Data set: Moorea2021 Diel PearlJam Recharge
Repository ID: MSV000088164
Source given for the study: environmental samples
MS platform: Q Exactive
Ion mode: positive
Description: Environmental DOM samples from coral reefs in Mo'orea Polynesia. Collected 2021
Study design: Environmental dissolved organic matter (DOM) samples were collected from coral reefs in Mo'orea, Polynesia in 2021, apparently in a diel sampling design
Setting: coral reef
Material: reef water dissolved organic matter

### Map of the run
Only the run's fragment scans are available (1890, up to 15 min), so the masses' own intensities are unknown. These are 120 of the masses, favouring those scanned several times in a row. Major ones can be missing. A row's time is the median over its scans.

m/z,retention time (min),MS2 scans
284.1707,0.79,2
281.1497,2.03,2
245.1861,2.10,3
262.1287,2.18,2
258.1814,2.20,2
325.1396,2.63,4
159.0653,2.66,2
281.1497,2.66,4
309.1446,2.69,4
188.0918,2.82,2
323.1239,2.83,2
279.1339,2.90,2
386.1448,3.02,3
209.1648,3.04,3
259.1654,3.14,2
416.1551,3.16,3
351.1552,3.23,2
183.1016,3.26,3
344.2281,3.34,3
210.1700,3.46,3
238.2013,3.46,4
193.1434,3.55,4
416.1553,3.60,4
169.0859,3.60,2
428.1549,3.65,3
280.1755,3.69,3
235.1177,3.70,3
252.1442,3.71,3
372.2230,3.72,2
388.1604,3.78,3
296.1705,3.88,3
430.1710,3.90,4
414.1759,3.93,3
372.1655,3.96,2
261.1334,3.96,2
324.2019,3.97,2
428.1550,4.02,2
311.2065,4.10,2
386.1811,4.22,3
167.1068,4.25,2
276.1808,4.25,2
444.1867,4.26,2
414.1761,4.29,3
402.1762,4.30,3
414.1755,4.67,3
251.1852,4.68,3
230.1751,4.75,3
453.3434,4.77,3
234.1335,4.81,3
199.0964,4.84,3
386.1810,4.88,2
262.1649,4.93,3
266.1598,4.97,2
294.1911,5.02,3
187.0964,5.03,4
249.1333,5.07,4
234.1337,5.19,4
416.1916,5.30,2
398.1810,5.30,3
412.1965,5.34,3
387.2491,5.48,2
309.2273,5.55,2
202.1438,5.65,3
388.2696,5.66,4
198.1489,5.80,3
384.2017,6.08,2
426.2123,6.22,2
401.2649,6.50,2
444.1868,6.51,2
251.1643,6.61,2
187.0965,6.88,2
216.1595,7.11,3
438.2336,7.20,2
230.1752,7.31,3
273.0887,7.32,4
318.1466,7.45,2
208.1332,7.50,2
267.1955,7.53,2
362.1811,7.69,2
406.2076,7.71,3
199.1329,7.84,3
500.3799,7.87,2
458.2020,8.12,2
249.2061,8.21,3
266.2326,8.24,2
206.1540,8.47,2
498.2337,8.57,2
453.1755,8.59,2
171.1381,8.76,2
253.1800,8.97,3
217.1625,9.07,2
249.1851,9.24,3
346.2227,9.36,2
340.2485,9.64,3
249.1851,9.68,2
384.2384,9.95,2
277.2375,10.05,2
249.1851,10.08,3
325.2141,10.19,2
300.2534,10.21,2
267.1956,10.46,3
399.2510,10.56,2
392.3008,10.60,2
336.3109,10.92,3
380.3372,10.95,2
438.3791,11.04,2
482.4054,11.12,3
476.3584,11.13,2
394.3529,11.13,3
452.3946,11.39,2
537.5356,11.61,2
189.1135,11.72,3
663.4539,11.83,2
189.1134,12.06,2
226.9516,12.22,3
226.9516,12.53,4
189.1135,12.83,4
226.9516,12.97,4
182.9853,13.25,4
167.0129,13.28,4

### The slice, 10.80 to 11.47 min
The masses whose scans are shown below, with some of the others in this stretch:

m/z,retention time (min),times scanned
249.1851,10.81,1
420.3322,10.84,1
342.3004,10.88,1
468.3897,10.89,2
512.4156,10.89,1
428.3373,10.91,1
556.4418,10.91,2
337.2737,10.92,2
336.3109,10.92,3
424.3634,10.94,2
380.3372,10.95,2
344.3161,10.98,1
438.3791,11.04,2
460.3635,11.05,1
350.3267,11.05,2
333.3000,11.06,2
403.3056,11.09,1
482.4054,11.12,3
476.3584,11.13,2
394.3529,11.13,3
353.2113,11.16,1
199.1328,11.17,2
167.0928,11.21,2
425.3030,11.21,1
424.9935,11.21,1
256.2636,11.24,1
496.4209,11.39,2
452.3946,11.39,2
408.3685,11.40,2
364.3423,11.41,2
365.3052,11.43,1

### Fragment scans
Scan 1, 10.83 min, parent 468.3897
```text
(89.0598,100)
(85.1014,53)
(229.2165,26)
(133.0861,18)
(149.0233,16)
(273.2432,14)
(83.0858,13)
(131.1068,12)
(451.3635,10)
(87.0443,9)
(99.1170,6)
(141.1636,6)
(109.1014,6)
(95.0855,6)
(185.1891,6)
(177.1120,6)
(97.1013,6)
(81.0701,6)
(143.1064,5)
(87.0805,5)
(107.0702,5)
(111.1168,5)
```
C24H54NO7+; most likely C24H50O7 as [M+NH4]+. No structure assigned. (p = 0.96). Likely class: Organooxygen compounds.
Assigned peaks: m/z 451.3635 C24H51O7+ | m/z 229.2165 C14H29O2+ | m/z 143.1064 C8H15O2+ | m/z 141.1636 C10H21+ | m/z 131.1068 C7H15O2+ | m/z 111.1168 C8H15+ | m/z 109.1014 C8H13+ | m/z 107.0702 C4H11O3+ | m/z 99.1170 C7H15+ | m/z 97.1013 C7H13+ | m/z 95.0855 C7H11+ | m/z 87.0805 C5H11O+ | m/z 87.0443 C4H7O2+ | m/z 85.1014 C6H13+ | m/z 83.0858 C6H11+ | m/z 81.0701 C6H9+

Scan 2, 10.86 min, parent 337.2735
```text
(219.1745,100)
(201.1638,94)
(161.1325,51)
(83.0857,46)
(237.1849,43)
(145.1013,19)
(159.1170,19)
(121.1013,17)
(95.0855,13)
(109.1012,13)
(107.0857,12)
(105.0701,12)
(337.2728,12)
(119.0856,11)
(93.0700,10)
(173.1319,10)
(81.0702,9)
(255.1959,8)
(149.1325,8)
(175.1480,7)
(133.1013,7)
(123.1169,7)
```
Ion formula C21H37O3+; adduct and structure open. (p = 0.99).
Assigned peaks: m/z 337.2728 C21H37O3+ precursor | m/z 255.1959 C15H27O3+ | m/z 237.1849 C15H25O2+ | m/z 219.1745 C15H23O+ | m/z 175.1480 C13H19+ | m/z 173.1319 C13H17+ | m/z 161.1325 C12H17+ | m/z 159.1170 C12H15+ | m/z 149.1325 C11H17+ | m/z 145.1013 C11H13+ | m/z 133.1013 C10H13+ | m/z 123.1169 C9H15+ | m/z 121.1013 C9H13+ | m/z 119.0856 C9H11+ | m/z 109.1012 C8H13+ | m/z 107.0857 C8H11+ | m/z 105.0701 C8H9+ | m/z 95.0855 C7H11+ | m/z 93.0700 C7H9+ | m/z 83.0857 C6H11+ | m/z 81.0702 C6H9+

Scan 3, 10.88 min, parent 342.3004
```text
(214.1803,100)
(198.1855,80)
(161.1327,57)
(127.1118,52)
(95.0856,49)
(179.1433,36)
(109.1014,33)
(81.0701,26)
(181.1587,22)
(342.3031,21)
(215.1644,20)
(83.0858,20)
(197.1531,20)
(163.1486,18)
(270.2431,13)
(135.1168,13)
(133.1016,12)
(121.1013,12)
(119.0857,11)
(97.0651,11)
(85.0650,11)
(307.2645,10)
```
Ion formula C20H40NO3+; adduct and structure open. (p = 0.91).
Assigned peaks: m/z 342.3031 C20H40NO3+ precursor | m/z 307.2645 C20H35O2+ | m/z 270.2431 C16H32NO2+ | m/z 215.1644 C12H23O3+ | m/z 214.1803 C12H24NO2+ | m/z 198.1855 C12H24NO+ | m/z 197.1531 C12H21O2+ | m/z 181.1587 C12H21O+ | m/z 179.1433 C12H19O+ | m/z 163.1486 C12H19+ | m/z 161.1327 C12H17+ | m/z 135.1168 C10H15+ | m/z 133.1016 C10H13+ | m/z 127.1118 C8H15O+ | m/z 121.1013 C9H13+ | m/z 119.0857 C9H11+ | m/z 109.1014 C8H13+ | m/z 97.0651 C6H9O+ | m/z 95.0856 C7H11+ | m/z 85.0650 C5H9O+ | m/z 83.0858 C6H11+ | m/z 81.0701 C6H9+

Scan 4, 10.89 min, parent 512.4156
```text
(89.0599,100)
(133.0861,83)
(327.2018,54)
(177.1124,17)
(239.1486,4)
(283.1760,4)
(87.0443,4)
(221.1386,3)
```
C26H58NO8+; most likely C26H54O8 as [M+NH4]+. No structure assigned. (p = 0.96).
Assigned peaks: m/z 327.2018 C14H31O8+ | m/z 283.1760 C12H27O7+ | m/z 239.1486 C10H23O6+ | m/z 177.1124 C8H17O4+ | m/z 133.0861 C6H13O3+ | m/z 89.0599 C4H9O2+

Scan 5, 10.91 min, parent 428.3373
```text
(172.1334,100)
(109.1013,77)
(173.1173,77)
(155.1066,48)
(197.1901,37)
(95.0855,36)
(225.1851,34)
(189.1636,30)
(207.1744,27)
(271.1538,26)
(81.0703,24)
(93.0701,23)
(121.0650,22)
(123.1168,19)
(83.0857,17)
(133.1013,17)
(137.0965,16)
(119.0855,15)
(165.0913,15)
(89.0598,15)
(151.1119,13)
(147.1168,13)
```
Ion formula C24H46NO5+; adduct and structure open. (p = 0.93).
Assigned peaks: m/z 271.1538 C14H23O5+ | m/z 225.1851 C14H25O2+ | m/z 207.1744 C14H23O+ | m/z 197.1901 C13H25O+ | m/z 189.1636 C14H21+ | m/z 173.1173 C9H17O3+ | m/z 172.1334 C9H18NO2+ | m/z 165.0913 C10H13O2+ | m/z 155.1066 C9H15O2+ | m/z 151.1119 C10H15O+ | m/z 147.1168 C11H15+ | m/z 137.0965 C9H13O+ | m/z 133.1013 C10H13+ | m/z 123.1168 C9H15+ | m/z 121.0650 C8H9O+ | m/z 119.0855 C9H11+ | m/z 109.1013 C8H13+ | m/z 95.0855 C7H11+ | m/z 93.0701 C7H9+ | m/z 83.0857 C6H11+ | m/z 81.0703 C6H9+

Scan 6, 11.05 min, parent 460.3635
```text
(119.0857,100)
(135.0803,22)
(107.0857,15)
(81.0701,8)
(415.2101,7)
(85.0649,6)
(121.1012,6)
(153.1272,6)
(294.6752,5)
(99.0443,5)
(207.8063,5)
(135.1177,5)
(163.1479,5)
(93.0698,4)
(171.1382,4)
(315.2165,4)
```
Best ion formula, uncertain: C25H50NO6+. This ion alone may not settle the call. (p = 0.84).
Assigned peaks: m/z 315.2165 C17H31O5+ | m/z 171.1382 C10H19O2+ | m/z 163.1479 C12H19+ | m/z 153.1272 C10H17O+ | m/z 135.1177 C10H15+ | m/z 135.0803 C9H11O+ | m/z 121.1012 C9H13+ | m/z 119.0857 C9H11+ | m/z 107.0857 C8H11+ | m/z 99.0443 C5H7O2+ | m/z 93.0698 C7H9+ | m/z 85.0649 C5H9O+ | m/z 81.0701 C6H9+

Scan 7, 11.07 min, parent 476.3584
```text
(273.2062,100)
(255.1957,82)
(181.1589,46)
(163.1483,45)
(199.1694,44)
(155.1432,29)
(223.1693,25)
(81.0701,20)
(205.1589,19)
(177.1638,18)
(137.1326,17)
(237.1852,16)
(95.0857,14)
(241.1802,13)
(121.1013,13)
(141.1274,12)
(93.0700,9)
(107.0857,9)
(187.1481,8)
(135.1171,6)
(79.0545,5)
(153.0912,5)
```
C25H50NO7+; most likely C25H46O7 as [M+NH4]+. No structure assigned. (p = 0.80).
Assigned peaks: m/z 273.2062 C15H29O4+ | m/z 255.1957 C15H27O3+ | m/z 241.1802 C14H25O3+ | m/z 237.1852 C15H25O2+ | m/z 223.1693 C14H23O2+ | m/z 205.1589 C14H21O+ | m/z 199.1694 C12H23O2+ | m/z 187.1481 C14H19+ | m/z 181.1589 C12H21O+ | m/z 177.1638 C13H21+ | m/z 163.1483 C12H19+ | m/z 155.1432 C10H19O+ | m/z 153.0912 C9H13O2+ | m/z 141.1274 C9H17O+ | m/z 137.1326 C10H17+ | m/z 135.1171 C10H15+ | m/z 121.1013 C9H13+ | m/z 107.0857 C8H11+ | m/z 95.0857 C7H11+ | m/z 93.0700 C7H9+ | m/z 81.0701 C6H9+ | m/z 79.0545 C6H7+

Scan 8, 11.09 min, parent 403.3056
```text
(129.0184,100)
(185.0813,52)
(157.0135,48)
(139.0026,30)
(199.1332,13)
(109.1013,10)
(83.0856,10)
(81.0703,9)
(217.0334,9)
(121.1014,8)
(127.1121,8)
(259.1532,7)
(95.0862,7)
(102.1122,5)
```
C22H43O6+; most likely C22H42O6 as [M+H]+. No structure assigned. A better scan would help confirm this. (p = 0.74).
Assigned peaks: m/z 199.1332 C11H19O3+ | m/z 185.0813 C9H13O4+ | m/z 129.0184 C5H5O4+ | m/z 127.1121 C8H15O+ | m/z 121.1014 C9H13+ | m/z 109.1013 C8H13+ | m/z 95.0862 C7H11+ | m/z 83.0856 C6H11+ | m/z 81.0703 C6H9+

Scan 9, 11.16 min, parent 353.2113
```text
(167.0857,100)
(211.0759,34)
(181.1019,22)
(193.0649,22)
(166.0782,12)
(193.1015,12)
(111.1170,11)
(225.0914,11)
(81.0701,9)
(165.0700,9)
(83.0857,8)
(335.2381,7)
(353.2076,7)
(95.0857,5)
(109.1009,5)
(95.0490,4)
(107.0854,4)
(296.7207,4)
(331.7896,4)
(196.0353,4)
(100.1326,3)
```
C23H29O3+; most likely C23H28O3 as [M+H]+. No structure assigned. (p = 0.73).
Assigned peaks: m/z 353.2076 C23H29O3+ precursor | m/z 225.0914 C15H13O2+ | m/z 211.0759 C14H11O2+ | m/z 193.1015 C15H13+ | m/z 193.0649 C14H9O+ | m/z 181.1019 C14H13+ | m/z 167.0857 C13H11+ | m/z 166.0782 C13H10+• | m/z 165.0700 C13H9+ | m/z 111.1170 C8H15+ | m/z 109.1009 C8H13+ | m/z 95.0857 C7H11+ | m/z 95.0490 C6H7O+ | m/z 83.0857 C6H11+ | m/z 81.0701 C6H9+

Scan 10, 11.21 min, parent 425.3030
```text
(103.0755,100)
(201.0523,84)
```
Best ion formula, uncertain: C26H42NaO3+. This ion alone may not settle the call. (p = 0.76).
Assigned peaks: m/z 201.0523 C10H10NaO3+ | m/z 103.0755 C5H11O2+

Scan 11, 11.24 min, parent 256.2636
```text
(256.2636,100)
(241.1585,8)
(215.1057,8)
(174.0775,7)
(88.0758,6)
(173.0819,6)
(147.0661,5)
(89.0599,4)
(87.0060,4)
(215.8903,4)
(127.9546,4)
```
Best ion formula, uncertain: C16H34NO+.

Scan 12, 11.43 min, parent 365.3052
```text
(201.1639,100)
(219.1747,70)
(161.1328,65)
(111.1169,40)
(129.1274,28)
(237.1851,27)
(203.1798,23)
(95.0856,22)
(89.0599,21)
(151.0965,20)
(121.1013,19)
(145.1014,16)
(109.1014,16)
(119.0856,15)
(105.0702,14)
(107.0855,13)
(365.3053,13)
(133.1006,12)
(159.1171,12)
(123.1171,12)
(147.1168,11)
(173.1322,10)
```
C23H41O3+; most likely C23H40O3 as [M+H]+. No structure assigned. (p = 0.74).
Assigned peaks: m/z 365.3053 C23H41O3+ precursor | m/z 237.1851 C15H25O2+ | m/z 219.1747 C15H23O+ | m/z 203.1798 C15H23+ | m/z 173.1322 C13H17+ | m/z 161.1328 C12H17+ | m/z 159.1171 C12H15+ | m/z 147.1168 C11H15+ | m/z 145.1014 C11H13+ | m/z 133.1006 C10H13+ | m/z 129.1274 C8H17O+ | m/z 123.1171 C9H15+ | m/z 121.1013 C9H13+ | m/z 119.0856 C9H11+ | m/z 111.1169 C8H15+ | m/z 109.1014 C8H13+ | m/z 107.0855 C8H11+ | m/z 105.0702 C8H9+ | m/z 95.0856 C7H11+

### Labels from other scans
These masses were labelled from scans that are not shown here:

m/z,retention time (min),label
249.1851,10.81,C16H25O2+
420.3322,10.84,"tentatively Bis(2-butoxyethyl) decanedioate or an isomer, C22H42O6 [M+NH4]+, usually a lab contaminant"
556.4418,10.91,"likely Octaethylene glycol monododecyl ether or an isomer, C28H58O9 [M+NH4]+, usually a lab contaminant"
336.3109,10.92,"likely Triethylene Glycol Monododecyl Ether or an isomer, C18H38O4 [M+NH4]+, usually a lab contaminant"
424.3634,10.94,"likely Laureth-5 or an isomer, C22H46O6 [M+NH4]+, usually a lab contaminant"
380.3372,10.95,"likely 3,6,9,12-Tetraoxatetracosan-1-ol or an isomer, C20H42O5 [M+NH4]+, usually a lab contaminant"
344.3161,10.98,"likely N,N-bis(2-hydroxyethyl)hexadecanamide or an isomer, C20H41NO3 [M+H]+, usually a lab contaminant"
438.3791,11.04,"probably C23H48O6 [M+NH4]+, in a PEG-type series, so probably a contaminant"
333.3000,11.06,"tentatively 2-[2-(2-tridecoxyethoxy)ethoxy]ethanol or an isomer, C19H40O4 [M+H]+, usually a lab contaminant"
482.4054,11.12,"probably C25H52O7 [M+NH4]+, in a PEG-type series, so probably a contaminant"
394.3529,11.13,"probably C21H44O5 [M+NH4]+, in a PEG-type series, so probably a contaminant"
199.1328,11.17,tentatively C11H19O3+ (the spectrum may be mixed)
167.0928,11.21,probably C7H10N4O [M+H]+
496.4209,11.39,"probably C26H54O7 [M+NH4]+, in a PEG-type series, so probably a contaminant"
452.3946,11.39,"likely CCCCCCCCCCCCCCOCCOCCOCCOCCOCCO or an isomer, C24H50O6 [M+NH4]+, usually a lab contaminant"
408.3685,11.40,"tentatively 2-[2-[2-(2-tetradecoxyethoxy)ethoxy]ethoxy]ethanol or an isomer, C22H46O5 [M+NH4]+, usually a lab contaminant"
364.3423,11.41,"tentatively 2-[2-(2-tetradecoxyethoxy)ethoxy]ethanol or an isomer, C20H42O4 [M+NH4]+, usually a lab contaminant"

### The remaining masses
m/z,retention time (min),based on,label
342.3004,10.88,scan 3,C20H40NO3+
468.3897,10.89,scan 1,"probably C24H50O7 [M+NH4]+, in a PEG-type series, so probably a contaminant"
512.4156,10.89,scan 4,"probably C26H54O8 [M+NH4]+, in a PEG-type series, so probably a contaminant"
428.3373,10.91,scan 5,C24H46NO5+
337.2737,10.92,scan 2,C21H37O3+
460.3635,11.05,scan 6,tentatively C25H50NO6+
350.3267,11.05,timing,"probably [M+NH4]+ of the molecule that gives 333.3000 (tentatively 2-[2-(2-tridecoxyethoxy)ethoxy]ethanol or an isomer), usually a lab contaminant"
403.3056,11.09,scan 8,probably C22H42O6 [M+H]+
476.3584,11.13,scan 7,probably C25H46O7 [M+NH4]+
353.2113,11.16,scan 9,probably C23H28O3 [M+H]+
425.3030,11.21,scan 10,tentatively C26H42NaO3+
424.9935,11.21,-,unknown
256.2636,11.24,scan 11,tentatively C16H34NO+
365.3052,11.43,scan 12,probably C23H40O3 [M+H]+

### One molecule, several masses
- At 11.06 min, 2 masses probably come from one molecule, tentatively 2-[2-(2-tridecoxyethoxy)ethoxy]ethanol or an isomer (C19H40O4), usually a lab contaminant: 333.3000 [M+H]+ and 350.3267 [M+NH4]+.